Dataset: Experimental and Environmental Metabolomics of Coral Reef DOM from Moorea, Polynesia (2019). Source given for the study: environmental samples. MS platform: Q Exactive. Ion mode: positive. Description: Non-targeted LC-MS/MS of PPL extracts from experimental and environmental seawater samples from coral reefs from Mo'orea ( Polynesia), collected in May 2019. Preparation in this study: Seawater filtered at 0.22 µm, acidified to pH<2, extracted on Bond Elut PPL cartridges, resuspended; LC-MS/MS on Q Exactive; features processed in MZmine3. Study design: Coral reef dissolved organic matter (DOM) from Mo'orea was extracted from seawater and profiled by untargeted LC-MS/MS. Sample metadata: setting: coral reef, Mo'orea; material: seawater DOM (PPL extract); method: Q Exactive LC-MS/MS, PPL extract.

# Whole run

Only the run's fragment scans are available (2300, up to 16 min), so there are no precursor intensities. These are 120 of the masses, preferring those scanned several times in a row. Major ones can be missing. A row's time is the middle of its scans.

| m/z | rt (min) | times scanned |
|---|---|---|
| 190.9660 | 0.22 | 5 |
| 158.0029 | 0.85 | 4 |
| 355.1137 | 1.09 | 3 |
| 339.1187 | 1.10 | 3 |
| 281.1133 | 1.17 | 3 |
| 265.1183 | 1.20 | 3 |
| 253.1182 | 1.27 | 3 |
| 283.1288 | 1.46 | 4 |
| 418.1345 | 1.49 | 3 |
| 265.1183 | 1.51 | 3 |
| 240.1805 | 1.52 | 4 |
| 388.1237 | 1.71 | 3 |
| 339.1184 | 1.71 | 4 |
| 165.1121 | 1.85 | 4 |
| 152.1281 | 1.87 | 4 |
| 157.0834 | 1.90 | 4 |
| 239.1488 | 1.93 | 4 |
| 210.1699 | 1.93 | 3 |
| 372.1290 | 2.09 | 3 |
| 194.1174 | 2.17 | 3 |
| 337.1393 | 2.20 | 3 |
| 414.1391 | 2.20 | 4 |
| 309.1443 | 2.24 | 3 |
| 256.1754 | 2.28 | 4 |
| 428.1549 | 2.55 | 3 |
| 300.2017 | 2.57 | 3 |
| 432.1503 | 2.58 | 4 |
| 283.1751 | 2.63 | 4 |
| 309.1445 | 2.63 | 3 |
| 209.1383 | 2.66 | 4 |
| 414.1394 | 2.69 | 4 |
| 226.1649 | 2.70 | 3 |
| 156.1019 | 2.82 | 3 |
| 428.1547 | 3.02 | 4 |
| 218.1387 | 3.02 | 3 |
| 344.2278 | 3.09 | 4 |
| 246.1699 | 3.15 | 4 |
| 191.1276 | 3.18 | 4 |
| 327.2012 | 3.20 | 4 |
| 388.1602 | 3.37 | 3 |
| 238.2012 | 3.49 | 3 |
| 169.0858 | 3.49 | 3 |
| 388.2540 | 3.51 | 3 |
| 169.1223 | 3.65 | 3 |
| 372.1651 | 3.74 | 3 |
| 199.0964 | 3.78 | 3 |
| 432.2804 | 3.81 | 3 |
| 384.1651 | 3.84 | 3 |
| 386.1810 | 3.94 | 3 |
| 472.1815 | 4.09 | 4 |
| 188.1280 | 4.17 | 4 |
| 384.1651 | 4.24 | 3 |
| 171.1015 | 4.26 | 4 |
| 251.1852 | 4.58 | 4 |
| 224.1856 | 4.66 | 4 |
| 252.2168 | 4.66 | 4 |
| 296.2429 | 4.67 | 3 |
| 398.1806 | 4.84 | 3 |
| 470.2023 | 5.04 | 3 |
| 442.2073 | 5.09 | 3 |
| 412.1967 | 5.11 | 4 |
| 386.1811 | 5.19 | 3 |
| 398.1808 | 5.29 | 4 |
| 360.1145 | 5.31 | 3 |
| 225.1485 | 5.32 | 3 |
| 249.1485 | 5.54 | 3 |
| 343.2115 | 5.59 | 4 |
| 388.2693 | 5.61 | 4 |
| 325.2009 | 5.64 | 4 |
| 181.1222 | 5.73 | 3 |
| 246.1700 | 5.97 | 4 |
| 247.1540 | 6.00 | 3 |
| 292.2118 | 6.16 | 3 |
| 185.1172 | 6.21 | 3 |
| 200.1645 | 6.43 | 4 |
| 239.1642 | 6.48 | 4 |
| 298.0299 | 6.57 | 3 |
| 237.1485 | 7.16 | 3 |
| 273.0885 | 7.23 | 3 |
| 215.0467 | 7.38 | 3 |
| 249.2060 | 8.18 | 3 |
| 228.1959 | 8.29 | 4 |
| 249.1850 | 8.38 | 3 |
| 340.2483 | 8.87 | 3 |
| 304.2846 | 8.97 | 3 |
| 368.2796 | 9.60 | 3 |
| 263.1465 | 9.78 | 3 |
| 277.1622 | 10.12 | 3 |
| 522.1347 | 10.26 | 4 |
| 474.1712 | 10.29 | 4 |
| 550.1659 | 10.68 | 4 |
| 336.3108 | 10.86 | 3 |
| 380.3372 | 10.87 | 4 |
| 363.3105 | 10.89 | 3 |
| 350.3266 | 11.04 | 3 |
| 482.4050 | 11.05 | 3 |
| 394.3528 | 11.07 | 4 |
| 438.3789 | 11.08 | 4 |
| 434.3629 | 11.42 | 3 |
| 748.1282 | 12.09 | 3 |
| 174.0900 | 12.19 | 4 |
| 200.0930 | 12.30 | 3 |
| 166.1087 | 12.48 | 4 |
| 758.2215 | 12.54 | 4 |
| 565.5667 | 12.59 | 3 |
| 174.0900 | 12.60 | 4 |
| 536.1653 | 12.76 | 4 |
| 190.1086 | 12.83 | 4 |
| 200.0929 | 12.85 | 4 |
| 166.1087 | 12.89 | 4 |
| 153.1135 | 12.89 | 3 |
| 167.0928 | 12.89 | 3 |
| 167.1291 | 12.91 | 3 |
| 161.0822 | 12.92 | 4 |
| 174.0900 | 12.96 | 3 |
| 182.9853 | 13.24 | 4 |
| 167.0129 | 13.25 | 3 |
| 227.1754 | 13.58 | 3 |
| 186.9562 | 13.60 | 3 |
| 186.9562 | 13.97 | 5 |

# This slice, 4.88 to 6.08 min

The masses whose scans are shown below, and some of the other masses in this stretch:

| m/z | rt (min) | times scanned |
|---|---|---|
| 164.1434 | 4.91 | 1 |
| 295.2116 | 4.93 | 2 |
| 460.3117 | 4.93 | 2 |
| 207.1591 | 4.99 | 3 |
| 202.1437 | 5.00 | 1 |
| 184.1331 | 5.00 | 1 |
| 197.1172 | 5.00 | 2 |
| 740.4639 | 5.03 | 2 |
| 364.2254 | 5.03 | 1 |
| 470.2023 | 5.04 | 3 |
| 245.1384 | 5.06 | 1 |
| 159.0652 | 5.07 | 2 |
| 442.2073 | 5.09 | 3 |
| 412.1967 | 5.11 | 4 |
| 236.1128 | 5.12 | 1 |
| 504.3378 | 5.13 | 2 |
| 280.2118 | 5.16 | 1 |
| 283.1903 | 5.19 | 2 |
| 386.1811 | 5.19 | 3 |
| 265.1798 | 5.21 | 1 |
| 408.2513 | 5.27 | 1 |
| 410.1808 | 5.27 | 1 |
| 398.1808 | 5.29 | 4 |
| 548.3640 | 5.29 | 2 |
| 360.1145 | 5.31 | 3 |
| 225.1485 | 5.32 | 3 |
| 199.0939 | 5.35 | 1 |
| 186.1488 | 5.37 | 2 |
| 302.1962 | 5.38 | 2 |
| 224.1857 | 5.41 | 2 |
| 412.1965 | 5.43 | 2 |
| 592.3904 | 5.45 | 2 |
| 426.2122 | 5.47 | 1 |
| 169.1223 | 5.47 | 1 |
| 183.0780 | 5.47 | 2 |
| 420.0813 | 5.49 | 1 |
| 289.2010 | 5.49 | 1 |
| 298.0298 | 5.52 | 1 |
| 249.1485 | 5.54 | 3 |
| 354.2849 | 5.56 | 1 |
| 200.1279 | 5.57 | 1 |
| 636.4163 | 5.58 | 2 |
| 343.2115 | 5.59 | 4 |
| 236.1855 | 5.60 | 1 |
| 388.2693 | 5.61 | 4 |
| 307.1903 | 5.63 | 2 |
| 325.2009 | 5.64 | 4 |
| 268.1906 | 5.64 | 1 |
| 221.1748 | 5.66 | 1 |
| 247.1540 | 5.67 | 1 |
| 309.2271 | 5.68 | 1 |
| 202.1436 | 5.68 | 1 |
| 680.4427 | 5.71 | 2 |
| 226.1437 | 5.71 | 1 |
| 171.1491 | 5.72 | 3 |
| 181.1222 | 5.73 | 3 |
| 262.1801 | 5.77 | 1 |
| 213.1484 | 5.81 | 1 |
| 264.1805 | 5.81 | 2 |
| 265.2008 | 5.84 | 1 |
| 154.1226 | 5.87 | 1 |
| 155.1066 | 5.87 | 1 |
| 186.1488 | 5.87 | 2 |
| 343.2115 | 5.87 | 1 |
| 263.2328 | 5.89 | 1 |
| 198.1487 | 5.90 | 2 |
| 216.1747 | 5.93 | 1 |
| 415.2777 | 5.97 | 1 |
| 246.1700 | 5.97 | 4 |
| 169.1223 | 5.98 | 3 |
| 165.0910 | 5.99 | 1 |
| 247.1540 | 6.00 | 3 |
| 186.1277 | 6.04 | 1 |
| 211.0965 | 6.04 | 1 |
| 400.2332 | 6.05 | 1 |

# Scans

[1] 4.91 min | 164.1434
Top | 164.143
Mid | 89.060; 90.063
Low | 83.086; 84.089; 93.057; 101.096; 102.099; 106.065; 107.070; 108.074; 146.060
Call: Best ion formula, uncertain: C11H18N+.

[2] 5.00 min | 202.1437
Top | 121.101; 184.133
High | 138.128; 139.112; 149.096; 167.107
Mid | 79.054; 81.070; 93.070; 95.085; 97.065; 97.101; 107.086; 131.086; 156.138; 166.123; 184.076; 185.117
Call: Tentatively 10-amino-10-oxodecanoic acid, NC(=O)CCCCCCCCC(=O)O (C10H19NO3, [M+H]+). Class: Fatty Acyls.
Peaks:
  m/z 79.054 C6H7+
  m/z 81.070 C6H9+
  m/z 93.070 C7H9+
  m/z 95.085 C7H11+
  m/z 97.065 C6H9O+
  m/z 97.101 C7H13+
  m/z 107.086 C8H11+
  m/z 121.101 C9H13+
  m/z 131.086 C10H11+
  m/z 138.128 C9H16N+ (CH2O2 + H2O lost)
  m/z 139.112 C9H15O+ (CH5NO2 lost)
  m/z 149.096 C10H13O+ (2 H2O + NH3 lost)
  m/z 156.138 C9H18NO+ (CH2O2 lost)
  m/z 166.123 C10H16NO+ (2 H2O lost)
  m/z 167.107 C10H15O2+ (H2O + NH3 lost)
  m/z 184.133 C10H18NO2+ (H2O lost)
  m/z 185.117 C10H17O3+ (NH3 lost)
Chance of each structure for C10H19NO3 [M+H]+:
  10-amino-10-oxodecanoic acid, NC(=O)CCCCCCCCC(=O)O, p=0.62
  8-amino-3,6-dimethyl-8-oxooctanoic acid, CC(CCC(C)CC(=O)O)CC(N)=O, p=0.08
  not listed, p=0.30

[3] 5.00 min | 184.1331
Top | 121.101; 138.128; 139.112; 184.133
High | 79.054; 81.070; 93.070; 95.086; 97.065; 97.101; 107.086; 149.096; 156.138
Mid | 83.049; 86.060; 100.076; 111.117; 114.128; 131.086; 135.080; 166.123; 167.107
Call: Appears at about the same time as scan 2, and the two masses fit one molecule, C10H19NO3, as [M+H]+ there and [M+H-H2O]+ here. The ion is then C10H18NO2+.
Peaks:
  m/z 79.054 C6H7+
  m/z 81.070 C6H9+
  m/z 83.049 C5H7O+
  m/z 93.070 C7H9+ (C3H9NO2 lost)
  m/z 95.086 C7H11+ (C3H7NO2 lost)
  m/z 97.065 C6H9O+ (C4H9NO lost)
  m/z 97.101 C7H13+ (C3H5NO2 lost)
  m/z 107.086 C8H11+ (C2H7NO2 lost)
  m/z 111.117 C8H15+ (C2H3NO2 lost)
  m/z 121.101 C9H13+ (CH5NO2 lost)
  m/z 131.086 C10H11+ (2 H2O + NH3 lost)
  m/z 138.128 C9H16N+ (CH2O2 lost)
  m/z 139.112 C9H15O+ (CH3NO lost)
  m/z 149.096 C10H13O+ (H2O + NH3 lost)
  m/z 156.138 C9H18NO+ (CO lost)
  m/z 166.123 C10H16NO+ (H2O lost)
  m/z 167.107 C10H15O2+ (NH3 lost)
  m/z 184.133 C10H18NO2+ precursor

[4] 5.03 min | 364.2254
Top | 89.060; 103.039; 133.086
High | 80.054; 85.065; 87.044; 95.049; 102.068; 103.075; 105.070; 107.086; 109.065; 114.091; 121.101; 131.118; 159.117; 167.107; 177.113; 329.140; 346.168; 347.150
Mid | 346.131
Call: Fragments with one fitting formula: 167.107 C10H15O2+, 159.117 C12H15+, 133.086 C6H13O3+, 131.118 C6H15N2O+, 121.101 C9H13+, 114.091 C6H12NO+, 109.065 C7H9O+, 107.086 C8H11+, 105.070 C8H9+, 103.075 C5H11O2+, 103.039 C4H7O3+, 95.049 C6H7O+, 89.060 C4H9O2+, 87.044 C4H7O2+, 85.065 C5H9O+. Formula: undetermined. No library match.

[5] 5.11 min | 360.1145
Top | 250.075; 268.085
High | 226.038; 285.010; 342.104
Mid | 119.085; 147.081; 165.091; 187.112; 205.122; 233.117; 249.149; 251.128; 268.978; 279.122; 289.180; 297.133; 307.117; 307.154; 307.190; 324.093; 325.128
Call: Reads as calcium adduct ion (CaC14H26NO5S+).

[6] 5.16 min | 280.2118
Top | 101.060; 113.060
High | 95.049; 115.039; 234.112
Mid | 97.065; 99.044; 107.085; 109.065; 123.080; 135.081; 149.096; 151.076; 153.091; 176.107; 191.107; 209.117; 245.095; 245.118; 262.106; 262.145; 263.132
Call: Likely formula C13H26O5 ([M+NH4]+, ion C13H30NO5+). This scan alone may not settle the call.
Peaks:
  m/z 95.049 C6H7O+
  m/z 97.065 C6H9O+
  m/z 99.044 C5H7O2+
  m/z 101.060 C5H9O2+
  m/z 107.085 C8H11+
  m/z 109.065 C7H9O+
  m/z 113.060 C6H9O2+
  m/z 115.039 C5H7O3+
  m/z 123.080 C8H11O+
  m/z 135.081 C9H11O+
  m/z 149.096 C10H13O+
  m/z 151.076 C9H11O2+
  m/z 153.091 C9H13O2+

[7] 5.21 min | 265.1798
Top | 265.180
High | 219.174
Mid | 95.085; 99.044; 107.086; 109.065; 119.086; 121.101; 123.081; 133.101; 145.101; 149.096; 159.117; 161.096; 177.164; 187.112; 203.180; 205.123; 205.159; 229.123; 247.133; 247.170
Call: Composition C16H25O3+; not identified further.
Peaks:
  m/z 95.085 C7H11+
  m/z 99.044 C5H7O2+
  m/z 107.086 C8H11+
  m/z 109.065 C7H9O+
  m/z 119.086 C9H11+
  m/z 121.101 C9H13+
  m/z 123.081 C8H11O+
  m/z 133.101 C10H13+
  m/z 145.101 C11H13+
  m/z 149.096 C10H13O+
  m/z 159.117 C12H15+
  m/z 161.096 C11H13O+
  m/z 177.164 C13H21+ (C3H4O3 lost)
  m/z 187.112 C13H15O+
  m/z 203.180 C15H23+ (CH2O3 lost)
  m/z 205.123 C13H17O2+ (C3H8O lost)
  m/z 205.159 C14H21O+ (C2H4O2 lost)
  m/z 219.174 C15H23O+ (CH2O2 lost)
  m/z 247.170 C16H23O2+ (H2O lost)
  m/z 265.180 C16H25O3+ precursor

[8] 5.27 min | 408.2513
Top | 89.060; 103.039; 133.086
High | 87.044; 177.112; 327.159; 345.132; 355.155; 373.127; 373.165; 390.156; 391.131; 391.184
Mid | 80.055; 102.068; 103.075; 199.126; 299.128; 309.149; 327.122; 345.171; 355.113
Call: Fragments with one fitting formula: 133.086 C6H13O3+, 103.075 C5H11O2+, 103.039 C4H7O3+, 89.060 C4H9O2+, 87.044 C4H7O2+. Formula: undetermined. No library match.

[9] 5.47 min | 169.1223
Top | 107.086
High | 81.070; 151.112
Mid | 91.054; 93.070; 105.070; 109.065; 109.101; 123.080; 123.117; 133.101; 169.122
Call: Composition C10H17O2+; not identified further.
Peaks:
  m/z 81.070 C6H9+ (C4H8O2 lost)
  m/z 91.054 C7H7+
  m/z 93.070 C7H9+ (C3H8O2 lost)
  m/z 105.070 C8H9+
  m/z 107.086 C8H11+ (C2H6O2 lost)
  m/z 109.065 C7H9O+ (C3H8O lost)
  m/z 109.101 C8H13+ (C2H4O2 lost)
  m/z 123.080 C8H11O+ (C2H6O lost)
  m/z 123.117 C9H15+ (CH2O2 lost)
  m/z 133.101 C10H13+ (2 H2O lost)
  m/z 151.112 C10H15O+ (H2O lost)
  m/z 169.122 C10H17O2+ precursor

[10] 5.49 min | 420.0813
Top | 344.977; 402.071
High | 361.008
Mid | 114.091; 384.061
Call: Neutral losses: H2O to 402.071, C3H9N to 361.008. Fragments with one fitting formula: 114.091 C6H12NO+. Candidate ion formulas, none certain: C18H20ClNNaO7+, score 0.14. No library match.

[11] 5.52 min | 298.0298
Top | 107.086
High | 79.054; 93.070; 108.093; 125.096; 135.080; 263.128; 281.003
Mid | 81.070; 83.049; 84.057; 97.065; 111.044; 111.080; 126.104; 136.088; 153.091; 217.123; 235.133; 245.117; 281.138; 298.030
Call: Neutral losses: NH3 to 281.003. Candidate ion formulas, none certain: C13H13ClNO3S+, score 0.51. Under C13H13ClNO3S+: assigned product ions: 281.003 C13H10ClO3S+, 135.080 C9H11O+, 111.080 C7H11O+, 111.044 C6H7O2+, 107.086 C8H11+, 97.065 C6H9O+, 93.070 C7H9+, 83.049 C5H7O+, 81.070 C6H9+, 79.054 C6H7+. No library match.

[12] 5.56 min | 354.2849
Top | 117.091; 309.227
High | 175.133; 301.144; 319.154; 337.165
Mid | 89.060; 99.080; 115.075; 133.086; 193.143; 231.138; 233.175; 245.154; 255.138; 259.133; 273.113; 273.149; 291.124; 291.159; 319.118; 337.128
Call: Likely formula C17H36O6 ([M+NH4]+, ion C17H40NO6+).
Peaks:
  m/z 89.060 C4H9O2+
  m/z 99.080 C6H11O+
  m/z 115.075 C6H11O2+
  m/z 117.091 C6H13O2+
  m/z 133.086 C6H13O3+
  m/z 175.133 C9H19O3+
  m/z 193.143 C9H21O4+
  m/z 309.227 C15H33O6+ (C2H7N lost)

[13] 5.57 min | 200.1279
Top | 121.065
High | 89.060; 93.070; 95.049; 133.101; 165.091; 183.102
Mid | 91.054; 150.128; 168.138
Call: Composition C10H18NO3+; not identified further.
Peaks:
  m/z 89.060 C4H9O2+
  m/z 91.054 C7H7+
  m/z 93.070 C7H9+
  m/z 95.049 C6H7O+
  m/z 121.065 C8H9O+
  m/z 165.091 C10H13O2+ (H2O + NH3 lost)
  m/z 183.102 C10H15O3+ (NH3 lost)

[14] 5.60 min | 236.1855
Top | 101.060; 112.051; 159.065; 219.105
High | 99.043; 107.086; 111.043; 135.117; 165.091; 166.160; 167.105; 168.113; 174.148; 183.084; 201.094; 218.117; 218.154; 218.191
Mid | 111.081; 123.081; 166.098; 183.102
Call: Fragments with one fitting formula: 174.148 C9H20NO2+. Formula: undetermined. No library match.

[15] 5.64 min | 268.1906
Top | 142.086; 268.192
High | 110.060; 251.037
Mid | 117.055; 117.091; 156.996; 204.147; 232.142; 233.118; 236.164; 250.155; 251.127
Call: Likely formula C15H25NO3 ([M+H]+, ion C15H26NO3+).
Peaks:
  m/z 110.060 C6H8NO+
  m/z 117.055 C5H9O3+
  m/z 117.091 C6H13O2+
  m/z 142.086 C7H12NO2+
  m/z 236.164 C14H22NO2+ (CH4O lost)
  m/z 268.192 C15H26NO3+ precursor

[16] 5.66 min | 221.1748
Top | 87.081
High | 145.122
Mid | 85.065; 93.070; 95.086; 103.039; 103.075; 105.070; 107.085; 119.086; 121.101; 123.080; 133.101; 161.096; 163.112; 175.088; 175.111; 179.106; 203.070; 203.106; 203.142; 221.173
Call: Likely formula C11H24O4 ([M+H]+, ion C11H25O4+). Class: Organooxygen compounds.
Peaks:
  m/z 85.065 C5H9O+
  m/z 87.081 C5H11O+
  m/z 93.070 C7H9+
  m/z 95.086 C7H11+
  m/z 103.039 C4H7O3+
  m/z 103.075 C5H11O2+
  m/z 105.070 C8H9+
  m/z 107.085 C8H11+
  m/z 119.086 C9H11+
  m/z 121.101 C9H13+
  m/z 123.080 C8H11O+
  m/z 133.101 C10H13+
  m/z 145.122 C8H17O2+ (C3H8O2 lost)
  m/z 221.173 C11H25O4+ precursor

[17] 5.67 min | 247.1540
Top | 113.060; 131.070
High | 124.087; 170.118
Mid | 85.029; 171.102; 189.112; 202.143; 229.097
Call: Composition C12H23O5+; not identified further.
Peaks:
  m/z 85.029 C4H5O2+
  m/z 113.060 C6H9O2+
  m/z 131.070 C6H11O3+
  m/z 171.102 C9H15O3+ (C3H8O2 lost)
  m/z 189.112 C9H17O4+ (C3H6O lost)

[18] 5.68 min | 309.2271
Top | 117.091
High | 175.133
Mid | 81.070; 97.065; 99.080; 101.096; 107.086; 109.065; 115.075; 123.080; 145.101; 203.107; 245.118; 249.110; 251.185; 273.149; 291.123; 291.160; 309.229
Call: Likely formula C15H32O6 ([M+H]+, ion C15H33O6+).
Peaks:
  m/z 81.070 C6H9+
  m/z 97.065 C6H9O+
  m/z 99.080 C6H11O+
  m/z 101.096 C6H13O+
  m/z 107.086 C8H11+
  m/z 109.065 C7H9O+
  m/z 115.075 C6H11O2+
  m/z 117.091 C6H13O2+
  m/z 123.080 C8H11O+
  m/z 145.101 C11H13+
  m/z 175.133 C9H19O3+
  m/z 251.185 C12H27O5+ (C3H6O lost)
  m/z 309.229 C15H33O6+ precursor

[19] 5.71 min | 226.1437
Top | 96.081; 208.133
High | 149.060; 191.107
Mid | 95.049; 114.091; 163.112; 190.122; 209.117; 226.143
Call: Composition C12H20NO3+; not identified further.
Peaks:
  m/z 95.049 C6H7O+
  m/z 96.081 C6H10N+
  m/z 114.091 C6H12NO+
  m/z 149.060 C9H9O2+
  m/z 163.112 C11H15O+ (CH5NO2 lost)
  m/z 190.122 C12H16NO+ (2 H2O lost)
  m/z 191.107 C12H15O2+ (H2O + NH3 lost)
  m/z 208.133 C12H18NO2+ (H2O lost)
  m/z 209.117 C12H17O3+ (NH3 lost)
  m/z 226.143 C12H20NO3+ precursor

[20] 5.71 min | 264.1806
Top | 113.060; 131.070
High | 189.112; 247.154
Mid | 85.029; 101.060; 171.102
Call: Likely formula C12H22O5 ([M+NH4]+, ion C12H26NO5+).
Peaks:
  m/z 85.029 C4H5O2+
  m/z 101.060 C5H9O2+
  m/z 113.060 C6H9O2+
  m/z 131.070 C6H11O3+
  m/z 171.102 C9H15O3+
  m/z 189.112 C9H17O4+ (C3H9NO lost)
  m/z 247.154 C12H23O5+ (NH3 lost)

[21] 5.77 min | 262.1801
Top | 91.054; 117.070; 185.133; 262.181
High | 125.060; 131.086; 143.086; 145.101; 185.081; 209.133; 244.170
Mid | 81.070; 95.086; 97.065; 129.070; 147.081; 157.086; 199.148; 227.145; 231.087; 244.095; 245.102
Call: Composition C16H24NO2+; not identified further.
Peaks:
  m/z 81.070 C6H9+
  m/z 91.054 C7H7+
  m/z 95.086 C7H11+
  m/z 97.065 C6H9O+
  m/z 117.070 C9H9+
  m/z 125.060 C7H9O2+
  m/z 129.070 C10H9+
  m/z 131.086 C10H11+
  m/z 143.086 C11H11+
  m/z 145.101 C11H13+
  m/z 147.081 C10H11O+
  m/z 185.133 C14H17+ (C2H7NO2 lost)
  m/z 199.148 C15H19+ (CH5NO2 lost)
  m/z 209.133 C16H17+ (2 H2O + NH3 lost)
  m/z 244.170 C16H22NO+ (H2O lost)
  m/z 262.181 C16H24NO2+ precursor

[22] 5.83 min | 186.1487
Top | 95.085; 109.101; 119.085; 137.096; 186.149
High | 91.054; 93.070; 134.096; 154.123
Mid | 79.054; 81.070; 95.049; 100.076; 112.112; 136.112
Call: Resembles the [M+H]+ spectrum of gabapentin (NCC1(CC(=O)O)CCCCC1, m/z 172.1332); the precursor differs by +CH2. That gives C10H19NO2 ([M+H]+). The scaffold is a hypothesis.
Peaks:
  m/z 79.054 C6H7+
  m/z 81.070 C6H9+
  m/z 91.054 C7H7+
  m/z 93.070 C7H9+
  m/z 95.085 C7H11+ (C3H9NO2 lost)
  m/z 109.101 C8H13+ (C2H7NO2 lost)
  m/z 112.112 C7H14N+ (C3H6O2 lost)
  m/z 119.085 C9H11+
  m/z 136.112 C9H14N+
  m/z 137.096 C9H13O+
  m/z 154.123 C9H16NO+ (CH4O lost)
  m/z 186.149 C10H20NO2+ precursor

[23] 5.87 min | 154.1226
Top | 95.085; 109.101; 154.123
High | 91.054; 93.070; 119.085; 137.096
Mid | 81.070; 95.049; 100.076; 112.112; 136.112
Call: Composition C9H16NO+; not identified further.
Peaks:
  m/z 81.070 C6H9+ (C3H7NO lost)
  m/z 91.054 C7H7+
  m/z 93.070 C7H9+ (C2H7NO lost)
  m/z 95.049 C6H7O+ (C3H9N lost)
  m/z 95.085 C7H11+ (C2H5NO lost)
  m/z 100.076 C5H10NO+ (C4H6 lost)
  m/z 109.101 C8H13+ (CH3NO lost)
  m/z 112.112 C7H14N+ (C2H2O lost)
  m/z 119.085 C9H11+ (H2O + NH3 lost)
  m/z 136.112 C9H14N+ (H2O lost)
  m/z 137.096 C9H13O+ (NH3 lost)
  m/z 154.123 C9H16NO+ precursor

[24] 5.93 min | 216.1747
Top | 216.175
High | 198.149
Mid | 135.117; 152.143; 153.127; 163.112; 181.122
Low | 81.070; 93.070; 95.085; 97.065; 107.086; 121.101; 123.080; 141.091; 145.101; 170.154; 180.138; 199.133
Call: Fragments with one fitting formula: 145.101 C11H13+, 135.117 C10H15+, 121.101 C9H13+, 107.086 C8H11+, 95.085 C7H11+, 93.070 C7H9+, 81.070 C6H9+. Formula: undetermined. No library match.

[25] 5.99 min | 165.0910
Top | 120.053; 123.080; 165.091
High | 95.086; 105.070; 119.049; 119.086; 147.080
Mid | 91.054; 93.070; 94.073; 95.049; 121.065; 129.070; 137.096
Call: Composition C10H13O2+; not identified further.
Peaks:
  m/z 91.054 C7H7+ (C3H6O2 lost)
  m/z 93.070 C7H9+ (C3H4O2 lost)
  m/z 95.049 C6H7O+ (C4H6O lost)
  m/z 95.086 C7H11+ (C3H2O2 lost)
  m/z 105.070 C8H9+ (C2H4O2 lost)
  m/z 119.049 C8H7O+ (C2H6O lost)
  m/z 119.086 C9H11+ (CH2O2 lost)
  m/z 121.065 C8H9O+ (C2H4O lost)
  m/z 123.080 C8H11O+ (C2H2O lost)
  m/z 129.070 C10H9+ (2 H2O lost)
  m/z 137.096 C9H13O+ (CO lost)
  m/z 147.080 C10H11O+ (H2O lost)
  m/z 165.091 C10H13O2+ precursor

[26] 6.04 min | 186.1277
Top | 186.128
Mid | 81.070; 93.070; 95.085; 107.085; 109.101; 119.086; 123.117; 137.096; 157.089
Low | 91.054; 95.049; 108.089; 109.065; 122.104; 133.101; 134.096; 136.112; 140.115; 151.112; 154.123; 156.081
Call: Likely formula C13H15N ([M+H]+, ion C13H16N+).
Peaks:
  m/z 81.070 C6H9+
  m/z 91.054 C7H7+ (C6H9N lost)
  m/z 93.070 C7H9+ (C6H7N lost)
  m/z 95.085 C7H11+ (C6H5N lost)
  m/z 107.085 C8H11+ (C5H5N lost)
  m/z 109.101 C8H13+ (C5H3N lost)
  m/z 119.086 C9H11+ (C4H5N lost)
  m/z 133.101 C10H13+ (C3H3N lost)
  m/z 134.096 C9H12N+ (C4H4 lost)
  m/z 136.112 C9H14N+ (C4H2 lost)
  m/z 156.081 C11H10N+ (C2H6 lost)
  m/z 157.089 C11H11N+•
  m/z 186.128 C13H16N+ precursor

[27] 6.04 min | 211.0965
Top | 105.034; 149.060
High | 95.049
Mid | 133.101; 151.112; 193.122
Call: Tentatively 2-(2-Hydroxyethoxy)ethyl benzoate, O=C(OCCOCCO)c1ccccc1 or a related isomer (C11H14O4, [M+H]+). Class: Benzene and substituted derivatives.
Peaks:
  m/z 95.049 C6H7O+
  m/z 105.034 C7H5O+
  m/z 133.101 C10H13+ (CH2O4 lost)
  m/z 149.060 C9H9O2+ (C2H6O2 lost)
Chance of each structure for C11H14O4 [M+H]+:
  2-(2-Hydroxyethoxy)ethyl benzoate, O=C(OCCOCCO)c1ccccc1, p=0.34
  not listed, p=0.66

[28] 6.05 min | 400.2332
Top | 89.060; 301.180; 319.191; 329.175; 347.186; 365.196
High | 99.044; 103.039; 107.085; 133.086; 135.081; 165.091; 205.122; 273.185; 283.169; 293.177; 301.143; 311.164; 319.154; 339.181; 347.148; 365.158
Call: Likely formula C20H30O7 ([M+NH4]+, ion C20H34NO7+).
Peaks:
  m/z 89.060 C4H9O2+
  m/z 99.044 C5H7O2+
  m/z 103.039 C4H7O3+
  m/z 107.085 C8H11+
  m/z 133.086 C6H13O3+
  m/z 135.081 C9H11O+
  m/z 165.091 C10H13O2+
  m/z 205.122 C13H17O2+
  m/z 273.185 C18H25O2+
  m/z 283.169 C19H23O2+
  m/z 301.143 C18H21O4+
  m/z 301.180 C19H25O3+
  m/z 311.164 C20H23O3+
  m/z 319.154 C18H23O5+
  m/z 319.191 C19H27O4+
  m/z 329.175 C20H25O4+
  m/z 339.181 C18H27O6+ (C2H7NO lost)
  m/z 347.186 C20H27O5+ (2 H2O + NH3 lost)
  m/z 365.196 C20H29O6+ (H2O + NH3 lost)

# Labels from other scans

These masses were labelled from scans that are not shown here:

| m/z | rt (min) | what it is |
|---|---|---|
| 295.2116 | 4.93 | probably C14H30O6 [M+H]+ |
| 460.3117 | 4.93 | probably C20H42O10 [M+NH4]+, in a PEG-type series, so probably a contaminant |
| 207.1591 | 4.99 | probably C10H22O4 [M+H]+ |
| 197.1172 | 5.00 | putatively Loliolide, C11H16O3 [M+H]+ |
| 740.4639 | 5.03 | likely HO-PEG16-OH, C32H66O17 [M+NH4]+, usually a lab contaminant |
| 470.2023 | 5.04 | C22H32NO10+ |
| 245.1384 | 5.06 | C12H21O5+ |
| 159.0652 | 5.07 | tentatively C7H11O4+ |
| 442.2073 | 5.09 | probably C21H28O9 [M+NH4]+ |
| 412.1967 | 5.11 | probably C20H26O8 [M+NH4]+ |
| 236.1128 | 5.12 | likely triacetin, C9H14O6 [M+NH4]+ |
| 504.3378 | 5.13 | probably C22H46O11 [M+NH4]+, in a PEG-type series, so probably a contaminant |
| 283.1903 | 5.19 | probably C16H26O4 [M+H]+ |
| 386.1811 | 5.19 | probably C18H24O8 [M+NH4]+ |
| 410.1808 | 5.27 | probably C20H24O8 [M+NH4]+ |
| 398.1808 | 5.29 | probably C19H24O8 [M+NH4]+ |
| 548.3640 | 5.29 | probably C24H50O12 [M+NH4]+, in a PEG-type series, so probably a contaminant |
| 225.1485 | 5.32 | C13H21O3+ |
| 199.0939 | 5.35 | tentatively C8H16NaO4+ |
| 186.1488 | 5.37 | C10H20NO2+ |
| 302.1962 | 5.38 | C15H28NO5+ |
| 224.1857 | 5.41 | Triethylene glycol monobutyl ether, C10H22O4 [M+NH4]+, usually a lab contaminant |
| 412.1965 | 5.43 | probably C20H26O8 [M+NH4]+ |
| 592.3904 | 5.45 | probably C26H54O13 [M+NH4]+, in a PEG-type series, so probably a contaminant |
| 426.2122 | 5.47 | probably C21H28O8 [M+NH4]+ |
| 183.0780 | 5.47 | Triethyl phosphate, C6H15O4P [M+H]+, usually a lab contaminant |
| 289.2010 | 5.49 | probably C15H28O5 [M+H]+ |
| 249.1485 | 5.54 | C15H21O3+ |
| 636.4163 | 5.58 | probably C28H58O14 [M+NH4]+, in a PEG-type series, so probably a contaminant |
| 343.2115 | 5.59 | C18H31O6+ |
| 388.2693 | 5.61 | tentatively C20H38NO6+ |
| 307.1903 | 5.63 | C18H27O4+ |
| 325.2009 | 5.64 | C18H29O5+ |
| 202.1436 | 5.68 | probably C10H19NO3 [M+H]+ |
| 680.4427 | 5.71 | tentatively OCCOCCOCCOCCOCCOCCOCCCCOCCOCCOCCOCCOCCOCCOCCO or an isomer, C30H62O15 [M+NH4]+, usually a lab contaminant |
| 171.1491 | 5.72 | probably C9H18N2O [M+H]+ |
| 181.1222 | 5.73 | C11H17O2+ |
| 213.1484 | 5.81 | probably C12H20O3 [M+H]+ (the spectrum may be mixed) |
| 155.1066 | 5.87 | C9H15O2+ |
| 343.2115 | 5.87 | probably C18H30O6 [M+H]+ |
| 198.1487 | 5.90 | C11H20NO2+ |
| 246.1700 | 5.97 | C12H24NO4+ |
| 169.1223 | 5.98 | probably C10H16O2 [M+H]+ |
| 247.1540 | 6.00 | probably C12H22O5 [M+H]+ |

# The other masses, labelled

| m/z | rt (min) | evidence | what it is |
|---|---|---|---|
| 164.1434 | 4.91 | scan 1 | tentatively C11H18N+ |
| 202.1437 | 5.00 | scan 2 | tentatively 10-amino-10-oxodecanoic acid, C10H19NO3 [M+H]+ |
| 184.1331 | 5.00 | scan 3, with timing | probably [M+H-H2O]+ of the molecule that gives 202.1437 (tentatively 10-amino-10-oxodecanoic acid) |
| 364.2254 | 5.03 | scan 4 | unlabelled |
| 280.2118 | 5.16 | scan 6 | probably C13H26O5 [M+NH4]+ |
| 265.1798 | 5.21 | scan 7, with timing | probably [M+H-H2O]+ of the molecule that gives 283.1903 (C16H26O4) |
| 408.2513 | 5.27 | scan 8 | unlabelled |
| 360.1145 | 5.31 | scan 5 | probably a calcium adduct ion |
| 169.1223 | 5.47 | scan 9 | C10H17O2+ |
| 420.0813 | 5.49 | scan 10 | unlabelled |
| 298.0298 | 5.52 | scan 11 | unlabelled |
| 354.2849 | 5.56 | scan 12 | probably C17H36O6 [M+NH4]+ |
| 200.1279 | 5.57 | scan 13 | C10H18NO3+ |
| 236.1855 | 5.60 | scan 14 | unlabelled |
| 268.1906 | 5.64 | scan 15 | probably C15H25NO3 [M+H]+ |
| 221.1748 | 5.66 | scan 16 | probably C11H24O4 [M+H]+ |
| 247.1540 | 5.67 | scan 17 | C12H23O5+ |
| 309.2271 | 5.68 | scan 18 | probably C15H32O6 [M+H]+ |
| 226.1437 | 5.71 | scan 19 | C12H20NO3+ |
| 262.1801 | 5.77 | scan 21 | C16H24NO2+ |
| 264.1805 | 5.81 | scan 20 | probably C12H22O5 [M+NH4]+ |
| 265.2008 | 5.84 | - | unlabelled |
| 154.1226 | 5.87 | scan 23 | C9H16NO+ |
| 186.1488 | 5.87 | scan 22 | probably C10H19NO2 [M+H]+ |
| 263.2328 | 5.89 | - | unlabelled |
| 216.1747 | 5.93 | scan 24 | unlabelled |
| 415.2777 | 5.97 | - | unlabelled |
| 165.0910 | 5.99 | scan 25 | C10H13O2+ |
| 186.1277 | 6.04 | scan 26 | probably C13H15N [M+H]+ |
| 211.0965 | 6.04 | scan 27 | tentatively 2-(2-Hydroxyethoxy)ethyl benzoate or an isomer, C11H14O4 [M+H]+, usually a lab contaminant |
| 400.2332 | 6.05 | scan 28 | probably C20H30O7 [M+NH4]+ |

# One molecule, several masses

- At 5.00 min, 2 masses probably come from one molecule, tentatively 10-amino-10-oxodecanoic acid (C10H19NO3): 202.1437 [M+H]+ and 184.1331 [M+H-H2O]+.
- At 5.19 min, 2 masses probably come from one molecule, C16H26O4: 283.1903 [M+H]+ and 265.1798 [M+H-H2O]+.